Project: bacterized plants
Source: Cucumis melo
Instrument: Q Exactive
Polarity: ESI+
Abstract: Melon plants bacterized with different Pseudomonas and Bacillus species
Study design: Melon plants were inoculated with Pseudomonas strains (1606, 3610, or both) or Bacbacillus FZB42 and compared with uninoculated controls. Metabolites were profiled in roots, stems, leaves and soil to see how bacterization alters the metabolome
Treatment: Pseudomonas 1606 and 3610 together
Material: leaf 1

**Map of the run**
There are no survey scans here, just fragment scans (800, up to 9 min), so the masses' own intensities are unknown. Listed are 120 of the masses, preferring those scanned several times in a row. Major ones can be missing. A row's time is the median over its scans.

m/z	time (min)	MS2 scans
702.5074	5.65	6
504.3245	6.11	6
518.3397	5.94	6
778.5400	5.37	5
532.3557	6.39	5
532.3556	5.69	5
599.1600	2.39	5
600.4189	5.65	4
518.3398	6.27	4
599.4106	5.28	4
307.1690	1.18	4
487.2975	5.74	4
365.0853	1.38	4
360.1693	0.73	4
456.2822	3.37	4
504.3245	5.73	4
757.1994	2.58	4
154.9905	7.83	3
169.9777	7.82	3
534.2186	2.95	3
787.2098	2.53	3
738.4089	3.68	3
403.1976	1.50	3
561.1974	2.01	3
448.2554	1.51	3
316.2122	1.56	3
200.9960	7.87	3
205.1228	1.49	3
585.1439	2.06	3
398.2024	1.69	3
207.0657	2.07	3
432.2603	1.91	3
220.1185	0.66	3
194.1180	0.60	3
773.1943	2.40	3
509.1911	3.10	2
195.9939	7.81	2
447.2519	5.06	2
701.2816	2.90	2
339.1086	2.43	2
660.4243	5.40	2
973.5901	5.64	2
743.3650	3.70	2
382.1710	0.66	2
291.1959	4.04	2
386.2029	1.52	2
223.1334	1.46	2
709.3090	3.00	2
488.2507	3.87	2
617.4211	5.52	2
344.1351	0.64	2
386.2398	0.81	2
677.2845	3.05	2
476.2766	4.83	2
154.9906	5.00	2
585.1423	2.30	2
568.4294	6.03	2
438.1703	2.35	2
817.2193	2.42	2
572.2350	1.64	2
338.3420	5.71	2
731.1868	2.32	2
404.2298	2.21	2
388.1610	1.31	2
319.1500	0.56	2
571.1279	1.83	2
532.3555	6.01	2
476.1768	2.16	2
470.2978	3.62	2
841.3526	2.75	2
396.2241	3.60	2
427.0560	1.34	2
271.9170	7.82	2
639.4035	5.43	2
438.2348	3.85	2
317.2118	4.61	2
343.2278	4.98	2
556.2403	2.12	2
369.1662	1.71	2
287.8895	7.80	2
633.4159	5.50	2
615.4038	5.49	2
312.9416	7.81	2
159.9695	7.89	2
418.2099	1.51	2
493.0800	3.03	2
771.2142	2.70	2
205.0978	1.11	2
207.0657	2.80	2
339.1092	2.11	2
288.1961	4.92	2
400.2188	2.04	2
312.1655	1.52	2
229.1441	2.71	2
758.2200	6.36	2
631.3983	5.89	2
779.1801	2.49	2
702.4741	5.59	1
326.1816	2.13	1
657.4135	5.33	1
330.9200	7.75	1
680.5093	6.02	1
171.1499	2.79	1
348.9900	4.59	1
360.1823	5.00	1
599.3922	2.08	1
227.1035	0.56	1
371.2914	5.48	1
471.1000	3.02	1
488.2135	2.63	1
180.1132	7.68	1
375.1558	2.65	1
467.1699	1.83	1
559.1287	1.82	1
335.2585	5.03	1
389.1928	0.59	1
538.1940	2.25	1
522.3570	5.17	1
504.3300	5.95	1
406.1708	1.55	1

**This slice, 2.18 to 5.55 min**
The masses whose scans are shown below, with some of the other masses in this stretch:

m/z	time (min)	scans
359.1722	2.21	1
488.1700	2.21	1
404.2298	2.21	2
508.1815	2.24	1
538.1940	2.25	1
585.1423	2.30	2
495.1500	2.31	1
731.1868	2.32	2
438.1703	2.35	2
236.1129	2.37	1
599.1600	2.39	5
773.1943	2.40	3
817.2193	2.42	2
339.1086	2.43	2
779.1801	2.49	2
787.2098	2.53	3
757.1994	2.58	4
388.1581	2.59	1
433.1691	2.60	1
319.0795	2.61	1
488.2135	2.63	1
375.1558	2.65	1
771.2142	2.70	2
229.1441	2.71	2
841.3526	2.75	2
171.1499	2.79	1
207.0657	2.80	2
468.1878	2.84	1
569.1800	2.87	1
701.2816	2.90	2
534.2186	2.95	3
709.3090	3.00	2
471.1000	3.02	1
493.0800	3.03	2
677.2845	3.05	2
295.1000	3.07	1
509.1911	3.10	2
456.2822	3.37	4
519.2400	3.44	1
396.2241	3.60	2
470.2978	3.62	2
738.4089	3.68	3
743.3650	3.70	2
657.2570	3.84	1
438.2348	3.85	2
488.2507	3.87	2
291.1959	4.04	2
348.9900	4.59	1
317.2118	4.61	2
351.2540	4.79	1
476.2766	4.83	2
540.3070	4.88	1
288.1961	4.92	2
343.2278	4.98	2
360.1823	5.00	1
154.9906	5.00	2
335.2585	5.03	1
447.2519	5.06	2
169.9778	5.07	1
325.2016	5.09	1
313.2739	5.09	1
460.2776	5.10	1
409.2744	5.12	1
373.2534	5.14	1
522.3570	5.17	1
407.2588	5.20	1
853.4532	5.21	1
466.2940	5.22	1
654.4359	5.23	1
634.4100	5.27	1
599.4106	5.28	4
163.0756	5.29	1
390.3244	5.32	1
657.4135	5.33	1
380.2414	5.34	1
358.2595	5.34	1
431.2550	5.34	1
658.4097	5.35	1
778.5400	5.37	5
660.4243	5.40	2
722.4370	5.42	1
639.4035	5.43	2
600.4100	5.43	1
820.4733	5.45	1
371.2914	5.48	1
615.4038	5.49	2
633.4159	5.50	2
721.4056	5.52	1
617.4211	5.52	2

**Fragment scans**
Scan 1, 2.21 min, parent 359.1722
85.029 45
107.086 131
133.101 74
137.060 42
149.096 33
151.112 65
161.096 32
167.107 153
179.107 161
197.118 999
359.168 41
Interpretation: Likely formula C17H26O8 ([M+H]+, ion C17H27O8+). (p = 0.99).
Peak assignments: 359.168 = C17H27O8+ (precursor); 197.118 = C11H17O3+; 179.107 = C11H15O2+; 167.107 = C10H15O2+; 151.112 = C10H15O+; 137.060 = C8H9O2+; 133.101 = C10H13+; 107.086 = C8H11+; 85.029 = C4H5O2+

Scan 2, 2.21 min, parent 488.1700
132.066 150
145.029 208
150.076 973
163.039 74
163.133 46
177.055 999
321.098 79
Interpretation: Candidate ion formulas, none certain: C21H31NO10P+, score 0.13. Fragments with one fitting formula: 132.066 C5H10NO3+.

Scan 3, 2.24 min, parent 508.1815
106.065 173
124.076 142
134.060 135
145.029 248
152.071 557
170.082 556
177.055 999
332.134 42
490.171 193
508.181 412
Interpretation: Likely formula C24H29NO11 ([M+H]+, ion C24H30NO11+). (p = 0.98).
Candidates for C24H29NO11 [M+H]+, with the chance of each: COc1cc(C=CC(=O)OCC2OC(OCc3cnc(C)c(O)c3CO)C(O)C(O)C2O)ccc1O (in silico): 0.17; other: 0.83
Peak assignments: 508.181 = C24H30NO11+ (precursor); 490.171 = C24H28NO10+; 332.134 = C14H22NO8+; 177.055 = C10H9O3+; 170.082 = C8H12NO3+; 152.071 = C8H10NO2+; 145.029 = C9H5O2+; 134.060 = C8H8NO+; 124.076 = C7H10NO+; 106.065 = C7H8N+

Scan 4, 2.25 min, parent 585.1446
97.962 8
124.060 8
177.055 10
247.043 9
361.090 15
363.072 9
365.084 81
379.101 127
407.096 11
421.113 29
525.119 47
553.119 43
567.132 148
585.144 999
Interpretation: Likely formula C23H30O16 ([M+Na]+, ion C23H30NaO16+). (p = 0.84).
Peak assignments: 585.144 = C23H30NaO16+ (precursor); 567.132 = C23H28NaO15+; 553.119 = C22H26NaO15+; 365.084 = C15H18NaO9+; 363.072 = C17H15O9+; 361.090 = C16H18NaO8+; 247.043 = C7H12NaO8+; 177.055 = C10H9O3+

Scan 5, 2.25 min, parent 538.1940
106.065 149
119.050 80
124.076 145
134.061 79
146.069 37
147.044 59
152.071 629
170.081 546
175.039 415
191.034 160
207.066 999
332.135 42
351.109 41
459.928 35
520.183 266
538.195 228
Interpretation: Likely formula C25H31NO12 ([M+H]+, ion C25H32NO12+). (p = 0.99).
Candidates for C25H31NO12 [M+H]+, with the chance of each: COc1cc(C=CC(=O)OCC2OC(OCc3cnc(C)c(O)c3CO)C(O)C(O)C2O)cc(OC)c1O (in silico): 0.19; other: 0.81
Peak assignments: 538.195 = C25H32NO12+ (precursor); 520.183 = C25H30NO11+; 351.109 = C17H19O8+; 332.135 = C14H22NO8+; 207.066 = C11H11O4+; 191.034 = C10H7O4+; 175.039 = C10H7O3+; 170.081 = C8H12NO3+; 152.071 = C8H10NO2+; 147.044 = C9H7O2+; 134.061 = C8H8NO+; 124.076 = C7H10NO+; 119.050 = C8H7O+; 106.065 = C7H8N+

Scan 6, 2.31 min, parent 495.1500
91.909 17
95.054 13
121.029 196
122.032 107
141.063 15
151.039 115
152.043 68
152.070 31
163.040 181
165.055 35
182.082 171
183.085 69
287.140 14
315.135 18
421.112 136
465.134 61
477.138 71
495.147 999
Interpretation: Candidate ion formulas, none certain: C22H24N4NaO8+, score 0.09. Precursor loses H2O to 477.138.

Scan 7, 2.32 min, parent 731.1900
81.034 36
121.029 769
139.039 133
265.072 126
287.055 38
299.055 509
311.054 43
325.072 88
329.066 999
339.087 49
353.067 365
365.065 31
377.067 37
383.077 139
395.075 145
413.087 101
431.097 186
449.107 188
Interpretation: Candidate ion formulas, none certain: C40H31N2O12+, score 0.09. Fragments with one fitting formula: 139.039 C7H7O3+.

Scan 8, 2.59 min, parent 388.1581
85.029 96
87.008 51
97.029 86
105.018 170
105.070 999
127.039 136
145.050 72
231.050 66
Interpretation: Best ion formula, uncertain: C15H27NNaO9+. Another ion of the same compound would help confirm this. (p = 0.53).
Peak assignments: 231.050 = C9H11O7+; 145.050 = C6H9O4+; 127.039 = C6H7O3+; 105.070 = C8H9+; 105.018 = C3H5O4+; 97.029 = C5H5O2+; 87.008 = C3H3O3+; 85.029 = C4H5O2+

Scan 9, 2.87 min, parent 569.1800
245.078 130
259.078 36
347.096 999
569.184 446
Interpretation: Candidate ion formulas, none certain: C19H34N2NaO16+, score 0.14.

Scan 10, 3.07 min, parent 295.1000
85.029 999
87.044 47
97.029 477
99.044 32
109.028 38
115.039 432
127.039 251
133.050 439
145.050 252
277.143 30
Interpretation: Candidate ion formulas, none certain: C15H19O4S+, score 0.78; C9H20NaO9+, score 0.17. Top candidate: [M+H]+ of C15H18O4S. If C15H19O4S+: fragments: 145.050 C6H9O4+, 133.050 C5H9O4+, 127.039 C6H7O3+, 115.039 C5H7O3+, 97.029 C5H5O2+, 87.044 C4H7O2+, 85.029 C4H5O2+.

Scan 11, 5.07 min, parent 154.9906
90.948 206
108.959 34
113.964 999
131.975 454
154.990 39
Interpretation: Reads as inorganic or metal-containing ion. (p = 0.80)

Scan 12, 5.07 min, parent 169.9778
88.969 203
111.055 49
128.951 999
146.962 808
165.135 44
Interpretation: Reads as inorganic or metal-containing ion. (p = 0.80)

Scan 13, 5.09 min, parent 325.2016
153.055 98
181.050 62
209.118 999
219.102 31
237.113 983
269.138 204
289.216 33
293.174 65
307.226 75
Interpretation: Likely formula C18H28O5 ([M+H]+, ion C18H29O5+). (p = 0.83).
Peak assignments: 269.138 = C14H21O5+; 237.113 = C13H17O4+; 209.118 = C12H17O3+; 181.050 = C9H9O4+; 153.055 = C8H9O3+

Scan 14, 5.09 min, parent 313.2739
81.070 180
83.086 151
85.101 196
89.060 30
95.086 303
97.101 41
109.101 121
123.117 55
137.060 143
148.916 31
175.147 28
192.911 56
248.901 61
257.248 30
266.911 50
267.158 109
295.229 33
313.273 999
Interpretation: Likely the lipid MG 16:0 (C19H38O4, [M+H-H2O]+). (p = 0.70).
Peak assignments: 313.273 = C19H37O3+ (precursor); 257.248 = C16H33O2+; 123.117 = C9H15+; 109.101 = C8H13+; 97.101 = C7H13+; 95.086 = C7H11+; 85.101 = C6H13+; 83.086 = C6H11+; 81.070 = C6H9+

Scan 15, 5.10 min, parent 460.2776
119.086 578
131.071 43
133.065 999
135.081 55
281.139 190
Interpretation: Fragments with one fitting formula: 135.081 C9H11O+, 119.086 C9H11+.

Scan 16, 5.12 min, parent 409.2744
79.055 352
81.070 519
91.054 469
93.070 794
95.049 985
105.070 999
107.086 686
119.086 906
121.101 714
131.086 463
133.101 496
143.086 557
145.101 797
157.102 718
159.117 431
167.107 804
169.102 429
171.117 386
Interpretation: Likely formula C27H36O3 ([M+H]+, ion C27H37O3+). (p = 0.76).
Candidates for C27H36O3 [M+H]+, with the chance of each: Apo-10'-violaxanthal, CC(C=CC=O)=CC=CC=C(C)C=CC=C(C)C=CC12OC1(C)CC(O)CC2(C)C: 0.16; CC(C=CC=O)=CC=CC=C(C)C=CC=C(C)C1C=C2C(C)(C)CC(O)CC2(C)O1 (in silico): 0.07; other: 0.77
Peak assignments: 171.117 = C13H15+; 169.102 = C13H13+; 167.107 = C10H15O2+; 159.117 = C12H15+; 157.102 = C12H13+; 145.101 = C11H13+; 143.086 = C11H11+; 133.101 = C10H13+; 131.086 = C10H11+; 121.101 = C9H13+; 119.086 = C9H11+; 107.086 = C8H11+; 105.070 = C8H9+; 95.049 = C6H7O+; 93.070 = C7H9+; 91.054 = C7H7+; 81.070 = C6H9+; 79.055 = C6H7+

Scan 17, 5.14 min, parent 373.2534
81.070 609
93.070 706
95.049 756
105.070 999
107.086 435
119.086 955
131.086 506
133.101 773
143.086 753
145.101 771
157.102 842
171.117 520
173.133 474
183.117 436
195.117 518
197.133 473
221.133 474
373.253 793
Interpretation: Best ion formula, uncertain: C27H33O+. Another ion of the same compound would help confirm this. (p = 0.80).
Peak assignments: 373.253 = C27H33O+ (precursor); 221.133 = C17H17+; 197.133 = C15H17+; 195.117 = C15H15+; 183.117 = C14H15+; 173.133 = C13H17+; 171.117 = C13H15+; 157.102 = C12H13+; 145.101 = C11H13+; 143.086 = C11H11+; 133.101 = C10H13+; 131.086 = C10H11+; 119.086 = C9H11+; 107.086 = C8H11+; 105.070 = C8H9+; 95.049 = C6H7O+; 93.070 = C7H9+; 81.070 = C6H9+

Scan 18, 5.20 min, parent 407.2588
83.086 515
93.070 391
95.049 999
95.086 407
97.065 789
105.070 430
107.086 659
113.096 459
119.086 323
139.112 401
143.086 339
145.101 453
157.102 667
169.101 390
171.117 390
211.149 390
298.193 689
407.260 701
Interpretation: Best ion formula, uncertain: C27H35O3+. (p = 0.81).
Peak assignments: 407.260 = C27H35O3+ (precursor); 298.193 = C20H26O2+•; 211.149 = C16H19+; 171.117 = C13H15+; 169.101 = C13H13+; 157.102 = C12H13+; 145.101 = C11H13+; 143.086 = C11H11+; 139.112 = C9H15O+; 119.086 = C9H11+; 113.096 = C7H13O+; 107.086 = C8H11+; 105.070 = C8H9+; 97.065 = C6H9O+; 95.086 = C7H11+; 95.049 = C6H7O+; 93.070 = C7H9+; 83.086 = C6H11+

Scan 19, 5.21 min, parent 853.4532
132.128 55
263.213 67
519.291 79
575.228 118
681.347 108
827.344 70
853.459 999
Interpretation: The ion is C42H70NaO16+. Another ion of the same compound would help confirm this.

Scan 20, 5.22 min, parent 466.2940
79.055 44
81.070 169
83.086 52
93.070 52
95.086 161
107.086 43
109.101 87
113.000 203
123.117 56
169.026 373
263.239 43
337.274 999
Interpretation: Tentatively CCCCCC=CCC=CCCCCCCCC(=O)OCC(O)COP(=O)(O)OC or a related isomer (C22H41O7P, [M+NH4]+). (p = 0.52). Class: Glycerophospholipids.
Peak assignments: 337.274 = C21H37O3+; 263.239 = C18H31O+; 169.026 = C4H10O5P+; 123.117 = C9H15+; 113.000 = CH6O4P+; 109.101 = C8H13+; 107.086 = C8H11+; 95.086 = C7H11+; 93.070 = C7H9+; 83.086 = C6H11+; 81.070 = C6H9+; 79.055 = C6H7+

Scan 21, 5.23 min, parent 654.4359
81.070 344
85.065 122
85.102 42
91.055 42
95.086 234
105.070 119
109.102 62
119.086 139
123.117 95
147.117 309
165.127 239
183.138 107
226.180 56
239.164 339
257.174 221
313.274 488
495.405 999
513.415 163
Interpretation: Candidate ion formulas, none certain: C32H65NO10P+, score 0.53; C39H60NO7+, score 0.11. If C32H65NO10P+: peaks explained: 513.415 C30H57O6+, 495.405 C30H55O5+, 313.274 C19H37O3+, 257.174 C14H25O4+, 239.164 C14H23O3+, 226.180 C13H24NO2+, 183.138 C11H19O2+, 165.127 C11H17O+, 147.117 C11H15+, 123.117 C9H15+, 119.086 C9H11+, 109.102 C8H13+, 105.070 C8H9+, 95.086 C7H11+, 91.055 C7H7+, 85.102 C6H13+, 85.065 C5H9O+, 81.070 C6H9+. Precursor loses C2H8NO4P to 513.415.

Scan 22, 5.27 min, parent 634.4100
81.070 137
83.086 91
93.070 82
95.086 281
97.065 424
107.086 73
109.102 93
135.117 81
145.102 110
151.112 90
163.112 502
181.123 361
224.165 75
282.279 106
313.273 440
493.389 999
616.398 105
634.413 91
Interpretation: Best ion formula, uncertain: C32H61NO9P+.
Peak assignments: 634.413 = C32H61NO9P+ (precursor); 616.398 = C32H59NO8P+; 493.389 = C30H53O5+; 313.273 = C19H37O3+; 282.279 = C18H36NO+; 224.165 = C13H22NO2+; 181.123 = C11H17O2+; 163.112 = C11H15O+; 151.112 = C10H15O+; 145.102 = C11H13+; 135.117 = C10H15+; 109.102 = C8H13+; 107.086 = C8H11+; 97.065 = C6H9O+; 95.086 = C7H11+; 93.070 = C7H9+; 83.086 = C6H11+; 81.070 = C6H9+

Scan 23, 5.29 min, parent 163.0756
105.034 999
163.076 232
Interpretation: Likely formula C10H10O2 ([M+H]+, ion C10H11O2+). (p = 0.81).
Candidates for C10H10O2 [M+H]+, with the chance of each: Allyl benzoate, C=CCOC(=O)c1ccccc1: 0.17; Benzoylacetone, CC(=O)CC(=O)c1ccccc1: 0.08; other: 0.75
Peak assignments: 163.076 = C10H11O2+ (precursor); 105.034 = C7H5O+

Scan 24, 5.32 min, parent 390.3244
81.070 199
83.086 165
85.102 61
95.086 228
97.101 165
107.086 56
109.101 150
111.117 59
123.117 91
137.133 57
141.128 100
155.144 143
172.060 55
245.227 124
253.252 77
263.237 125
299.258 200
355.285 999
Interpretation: Likely the lipid MG 18:1;O (C21H40O5, [M+NH4]+). (p = 0.74).
Peak assignments: 355.285 = C21H39O4+; 299.258 = C18H35O3+; 263.237 = C18H31O+; 253.252 = C17H33O+; 245.227 = C18H29+; 155.144 = C10H19O+; 141.128 = C9H17O+; 137.133 = C10H17+; 123.117 = C9H15+; 111.117 = C8H15+; 109.101 = C8H13+; 107.086 = C8H11+; 97.101 = C7H13+; 95.086 = C7H11+; 85.102 = C6H13+; 83.086 = C6H11+; 81.070 = C6H9+

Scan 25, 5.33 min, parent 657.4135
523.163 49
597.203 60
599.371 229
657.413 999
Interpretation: Best ion formula, uncertain: C40H58NaO6+. (p = 0.59).
Peak assignments: 657.413 = C40H58NaO6+ (precursor); 599.371 = C37H52NaO5+

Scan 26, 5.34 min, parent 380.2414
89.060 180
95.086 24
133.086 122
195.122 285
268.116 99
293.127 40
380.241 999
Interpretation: Best ion formula, uncertain: C19H35NNaO5+. (p = 0.56).
Peak assignments: 380.241 = C19H35NNaO5+ (precursor); 268.116 = C11H19NNaO5+; 195.122 = C8H19O5+; 95.086 = C7H11+

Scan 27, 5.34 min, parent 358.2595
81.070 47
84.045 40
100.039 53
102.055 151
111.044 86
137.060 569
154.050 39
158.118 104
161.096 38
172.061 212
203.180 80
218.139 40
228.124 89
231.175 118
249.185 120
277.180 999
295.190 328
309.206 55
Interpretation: Best ion formula, uncertain: C19H36NO5+. (p = 0.62).
Peak assignments: 309.206 = C18H29O4+; 295.190 = C17H27O4+; 277.180 = C17H25O3+; 249.185 = C16H25O2+; 231.175 = C16H23O+; 228.124 = C11H18NO4+; 218.139 = C10H20NO4+; 172.061 = C7H10NO4+; 158.118 = C8H16NO2+; 137.060 = C8H9O2+; 111.044 = C6H7O2+; 81.070 = C6H9+

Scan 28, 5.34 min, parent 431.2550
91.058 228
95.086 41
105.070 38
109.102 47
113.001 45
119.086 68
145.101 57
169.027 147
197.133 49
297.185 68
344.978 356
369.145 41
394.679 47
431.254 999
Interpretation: Best ion formula, uncertain: C27H36NaO3+. Another ion of the same compound would help confirm this.

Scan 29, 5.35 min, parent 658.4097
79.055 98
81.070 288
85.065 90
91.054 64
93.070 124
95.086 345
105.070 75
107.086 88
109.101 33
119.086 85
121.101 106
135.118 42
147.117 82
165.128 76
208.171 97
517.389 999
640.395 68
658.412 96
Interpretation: Best ion formula, uncertain: C34H61NO9P+. (p = 0.59).
Peak assignments: 658.412 = C34H61NO9P+ (precursor); 640.395 = C34H59NO8P+; 517.389 = C32H53O5+; 208.171 = C13H22NO+; 165.128 = C11H17O+; 147.117 = C11H15+; 135.118 = C10H15+; 121.101 = C9H13+; 119.086 = C9H11+; 107.086 = C8H11+; 105.070 = C8H9+; 95.086 = C7H11+; 93.070 = C7H9+; 91.054 = C7H7+; 85.065 = C5H9O+; 81.070 = C6H9+; 79.055 = C6H7+

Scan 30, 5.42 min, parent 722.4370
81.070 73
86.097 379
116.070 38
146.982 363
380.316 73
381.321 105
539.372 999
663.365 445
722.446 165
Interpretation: Precursor loses C3H9N to 663.365. Fragments with one fitting formula: 86.097 C5H12N+, 81.070 C6H9+.

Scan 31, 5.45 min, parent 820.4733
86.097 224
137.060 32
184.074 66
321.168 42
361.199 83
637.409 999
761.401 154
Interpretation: Best ion formula, uncertain: C42H72NNaO11P+. (p = 0.62).
Peak assignments: 761.401 = C39H63NaO11P+; 321.168 = C16H26NaO5+; 86.097 = C5H12N+

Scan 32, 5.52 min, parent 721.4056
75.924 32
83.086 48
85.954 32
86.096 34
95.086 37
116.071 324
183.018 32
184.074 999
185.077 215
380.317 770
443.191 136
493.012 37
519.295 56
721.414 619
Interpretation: Candidate ion formulas, none certain: C39H58N2NaO9+, score 0.20. Fragments with one fitting formula: 116.071 C5H10NO2+.

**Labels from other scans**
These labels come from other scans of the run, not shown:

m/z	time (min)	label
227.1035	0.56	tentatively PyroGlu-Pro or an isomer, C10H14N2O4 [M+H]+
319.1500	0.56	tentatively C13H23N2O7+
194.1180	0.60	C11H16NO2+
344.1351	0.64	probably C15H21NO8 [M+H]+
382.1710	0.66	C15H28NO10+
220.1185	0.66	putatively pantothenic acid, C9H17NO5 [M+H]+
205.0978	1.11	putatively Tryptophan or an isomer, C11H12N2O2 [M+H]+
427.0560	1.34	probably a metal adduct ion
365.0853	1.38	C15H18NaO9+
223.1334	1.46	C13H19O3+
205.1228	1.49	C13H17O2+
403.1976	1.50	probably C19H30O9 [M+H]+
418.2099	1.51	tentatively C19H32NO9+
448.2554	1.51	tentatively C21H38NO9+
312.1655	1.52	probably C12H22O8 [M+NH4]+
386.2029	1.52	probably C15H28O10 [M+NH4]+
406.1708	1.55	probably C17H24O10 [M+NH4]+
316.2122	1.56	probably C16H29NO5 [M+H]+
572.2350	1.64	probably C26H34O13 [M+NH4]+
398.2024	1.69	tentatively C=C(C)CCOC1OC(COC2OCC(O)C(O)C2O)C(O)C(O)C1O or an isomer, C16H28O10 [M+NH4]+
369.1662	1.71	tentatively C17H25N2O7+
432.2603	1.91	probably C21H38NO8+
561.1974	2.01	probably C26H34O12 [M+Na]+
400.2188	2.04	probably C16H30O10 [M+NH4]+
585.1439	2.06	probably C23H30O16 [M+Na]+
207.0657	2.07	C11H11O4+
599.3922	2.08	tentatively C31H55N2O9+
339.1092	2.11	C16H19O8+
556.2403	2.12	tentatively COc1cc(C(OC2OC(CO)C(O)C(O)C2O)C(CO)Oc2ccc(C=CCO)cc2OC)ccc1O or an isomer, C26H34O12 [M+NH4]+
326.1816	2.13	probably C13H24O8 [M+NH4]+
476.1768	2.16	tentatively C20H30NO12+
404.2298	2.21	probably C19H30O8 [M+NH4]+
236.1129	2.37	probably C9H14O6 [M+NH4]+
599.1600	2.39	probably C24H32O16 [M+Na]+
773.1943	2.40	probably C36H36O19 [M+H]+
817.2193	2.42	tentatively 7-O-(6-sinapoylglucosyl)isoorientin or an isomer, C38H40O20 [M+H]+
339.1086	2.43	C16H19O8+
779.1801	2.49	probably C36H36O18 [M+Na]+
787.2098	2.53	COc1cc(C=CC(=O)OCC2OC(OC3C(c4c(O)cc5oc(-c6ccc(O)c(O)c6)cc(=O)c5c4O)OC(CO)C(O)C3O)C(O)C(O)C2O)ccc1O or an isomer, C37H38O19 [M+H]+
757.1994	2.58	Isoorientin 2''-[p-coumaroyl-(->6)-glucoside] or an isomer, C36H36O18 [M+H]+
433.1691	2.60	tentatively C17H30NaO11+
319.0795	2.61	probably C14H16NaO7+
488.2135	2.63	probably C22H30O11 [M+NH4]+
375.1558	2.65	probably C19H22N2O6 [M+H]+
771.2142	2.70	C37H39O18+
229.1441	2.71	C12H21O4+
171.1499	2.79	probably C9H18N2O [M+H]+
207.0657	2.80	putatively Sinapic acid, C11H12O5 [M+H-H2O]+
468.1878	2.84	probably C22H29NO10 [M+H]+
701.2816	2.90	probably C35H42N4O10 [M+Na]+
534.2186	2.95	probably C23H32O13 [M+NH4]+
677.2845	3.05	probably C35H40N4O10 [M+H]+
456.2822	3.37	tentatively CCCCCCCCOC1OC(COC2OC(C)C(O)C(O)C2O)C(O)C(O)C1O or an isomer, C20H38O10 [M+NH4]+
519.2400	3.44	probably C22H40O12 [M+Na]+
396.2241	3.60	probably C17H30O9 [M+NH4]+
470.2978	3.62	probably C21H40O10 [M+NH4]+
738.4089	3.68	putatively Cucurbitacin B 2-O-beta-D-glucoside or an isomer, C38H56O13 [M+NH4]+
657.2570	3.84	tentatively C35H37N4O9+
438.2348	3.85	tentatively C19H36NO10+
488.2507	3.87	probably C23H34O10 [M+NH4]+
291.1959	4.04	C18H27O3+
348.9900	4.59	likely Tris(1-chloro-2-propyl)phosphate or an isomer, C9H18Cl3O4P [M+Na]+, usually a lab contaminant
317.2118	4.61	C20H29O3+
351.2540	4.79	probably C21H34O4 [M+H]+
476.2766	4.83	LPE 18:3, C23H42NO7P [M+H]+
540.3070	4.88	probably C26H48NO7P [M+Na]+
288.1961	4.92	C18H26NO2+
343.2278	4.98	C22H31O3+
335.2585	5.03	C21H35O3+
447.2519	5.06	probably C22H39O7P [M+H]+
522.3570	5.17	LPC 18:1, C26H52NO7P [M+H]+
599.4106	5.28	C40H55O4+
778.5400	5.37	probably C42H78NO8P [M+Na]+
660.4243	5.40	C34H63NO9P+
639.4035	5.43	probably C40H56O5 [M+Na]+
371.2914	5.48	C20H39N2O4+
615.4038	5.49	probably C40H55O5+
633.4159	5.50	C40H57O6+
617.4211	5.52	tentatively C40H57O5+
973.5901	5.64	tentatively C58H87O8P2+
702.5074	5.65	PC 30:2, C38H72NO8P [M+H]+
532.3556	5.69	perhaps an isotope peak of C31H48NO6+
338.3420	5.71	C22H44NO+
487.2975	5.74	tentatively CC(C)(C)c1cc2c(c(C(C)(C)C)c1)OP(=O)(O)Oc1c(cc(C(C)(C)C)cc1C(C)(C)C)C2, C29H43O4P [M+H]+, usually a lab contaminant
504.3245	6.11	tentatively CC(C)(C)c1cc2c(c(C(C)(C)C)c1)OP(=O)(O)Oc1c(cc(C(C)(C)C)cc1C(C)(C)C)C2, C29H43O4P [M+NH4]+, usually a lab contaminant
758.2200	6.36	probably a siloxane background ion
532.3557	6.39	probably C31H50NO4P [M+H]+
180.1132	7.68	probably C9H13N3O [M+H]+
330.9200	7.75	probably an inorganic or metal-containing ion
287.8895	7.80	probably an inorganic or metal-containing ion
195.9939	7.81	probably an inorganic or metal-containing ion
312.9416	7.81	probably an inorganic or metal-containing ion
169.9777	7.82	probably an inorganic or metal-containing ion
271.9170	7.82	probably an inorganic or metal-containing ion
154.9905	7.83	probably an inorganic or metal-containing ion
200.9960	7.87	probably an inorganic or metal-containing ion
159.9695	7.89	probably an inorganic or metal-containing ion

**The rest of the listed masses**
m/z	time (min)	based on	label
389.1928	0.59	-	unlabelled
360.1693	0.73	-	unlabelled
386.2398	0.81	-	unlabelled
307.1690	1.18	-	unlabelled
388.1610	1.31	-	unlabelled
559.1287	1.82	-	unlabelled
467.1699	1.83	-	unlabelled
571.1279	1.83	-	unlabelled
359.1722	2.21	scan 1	probably C17H26O8 [M+H]+
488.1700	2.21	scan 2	unlabelled
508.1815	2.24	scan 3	probably C24H29NO11 [M+H]+
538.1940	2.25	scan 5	probably C25H31NO12 [M+H]+
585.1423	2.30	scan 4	probably C23H30O16 [M+Na]+
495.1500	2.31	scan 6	unlabelled
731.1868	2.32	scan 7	unlabelled
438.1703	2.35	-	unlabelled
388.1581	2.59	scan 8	tentatively C15H27NNaO9+
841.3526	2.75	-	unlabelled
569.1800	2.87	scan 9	unlabelled
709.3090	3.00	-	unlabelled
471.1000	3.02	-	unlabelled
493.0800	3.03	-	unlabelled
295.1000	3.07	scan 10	unlabelled
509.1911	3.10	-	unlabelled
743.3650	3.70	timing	probably [M+Na]+ of the molecule that gives 738.4089 (putatively Cucurbitacin B 2-O-beta-D-glucoside or an isomer)
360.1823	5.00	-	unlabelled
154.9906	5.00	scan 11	probably an inorganic or metal-containing ion
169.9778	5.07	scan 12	probably an inorganic or metal-containing ion
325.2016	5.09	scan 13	probably C18H28O5 [M+H]+
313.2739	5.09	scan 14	likely MG 16:0, C19H38O4 [M+H-H2O]+
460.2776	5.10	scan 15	unlabelled
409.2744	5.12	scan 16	probably C27H36O3 [M+H]+
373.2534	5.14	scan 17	tentatively C27H33O+
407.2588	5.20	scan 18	tentatively C27H35O3+
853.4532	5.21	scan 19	probably C42H70NaO16+
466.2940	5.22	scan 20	tentatively CCCCCC=CCC=CCCCCCCCC(=O)OCC(O)COP(=O)(O)OC or an isomer, C22H41O7P [M+NH4]+
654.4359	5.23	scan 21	unlabelled
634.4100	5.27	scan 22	tentatively C32H61NO9P+
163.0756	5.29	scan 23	probably C10H10O2 [M+H]+
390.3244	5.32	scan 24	likely MG 18:1;O, C21H40O5 [M+NH4]+
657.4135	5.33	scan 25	tentatively C40H58NaO6+
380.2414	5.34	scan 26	tentatively C19H35NNaO5+
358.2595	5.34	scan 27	tentatively C19H36NO5+
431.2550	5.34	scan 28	tentatively C27H36NaO3+
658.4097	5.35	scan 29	tentatively C34H61NO9P+
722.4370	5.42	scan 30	unlabelled
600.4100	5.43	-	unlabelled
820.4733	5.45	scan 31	tentatively C42H72NNaO11P+
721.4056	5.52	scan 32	unlabelled
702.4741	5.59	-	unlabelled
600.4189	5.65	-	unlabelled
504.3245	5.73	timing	probably [M+NH4]+ of the molecule that gives 487.2975 (C29H43O4P), usually a lab contaminant
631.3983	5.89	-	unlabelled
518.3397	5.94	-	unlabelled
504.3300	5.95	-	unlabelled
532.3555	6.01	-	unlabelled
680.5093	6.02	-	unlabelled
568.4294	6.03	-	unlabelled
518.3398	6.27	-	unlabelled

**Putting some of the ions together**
- At 3.68 min, 2 masses probably come from one molecule, putatively Cucurbitacin B 2-O-beta-D-glucoside or an isomer (C38H56O13): 738.4089 [M+NH4]+ and 743.3650 [M+Na]+.
- At 5.74 min, 2 masses probably come from one molecule, tentatively CC(C)(C)c1cc2c(c(C(C)(C)C)c1)OP(=O)(O)Oc1c(cc(C(C)(C)C)cc1C(C)(C)C)C2 (C29H43O4P), usually a lab contaminant: 487.2975 [M+H]+ and 504.3245 [M+NH4]+.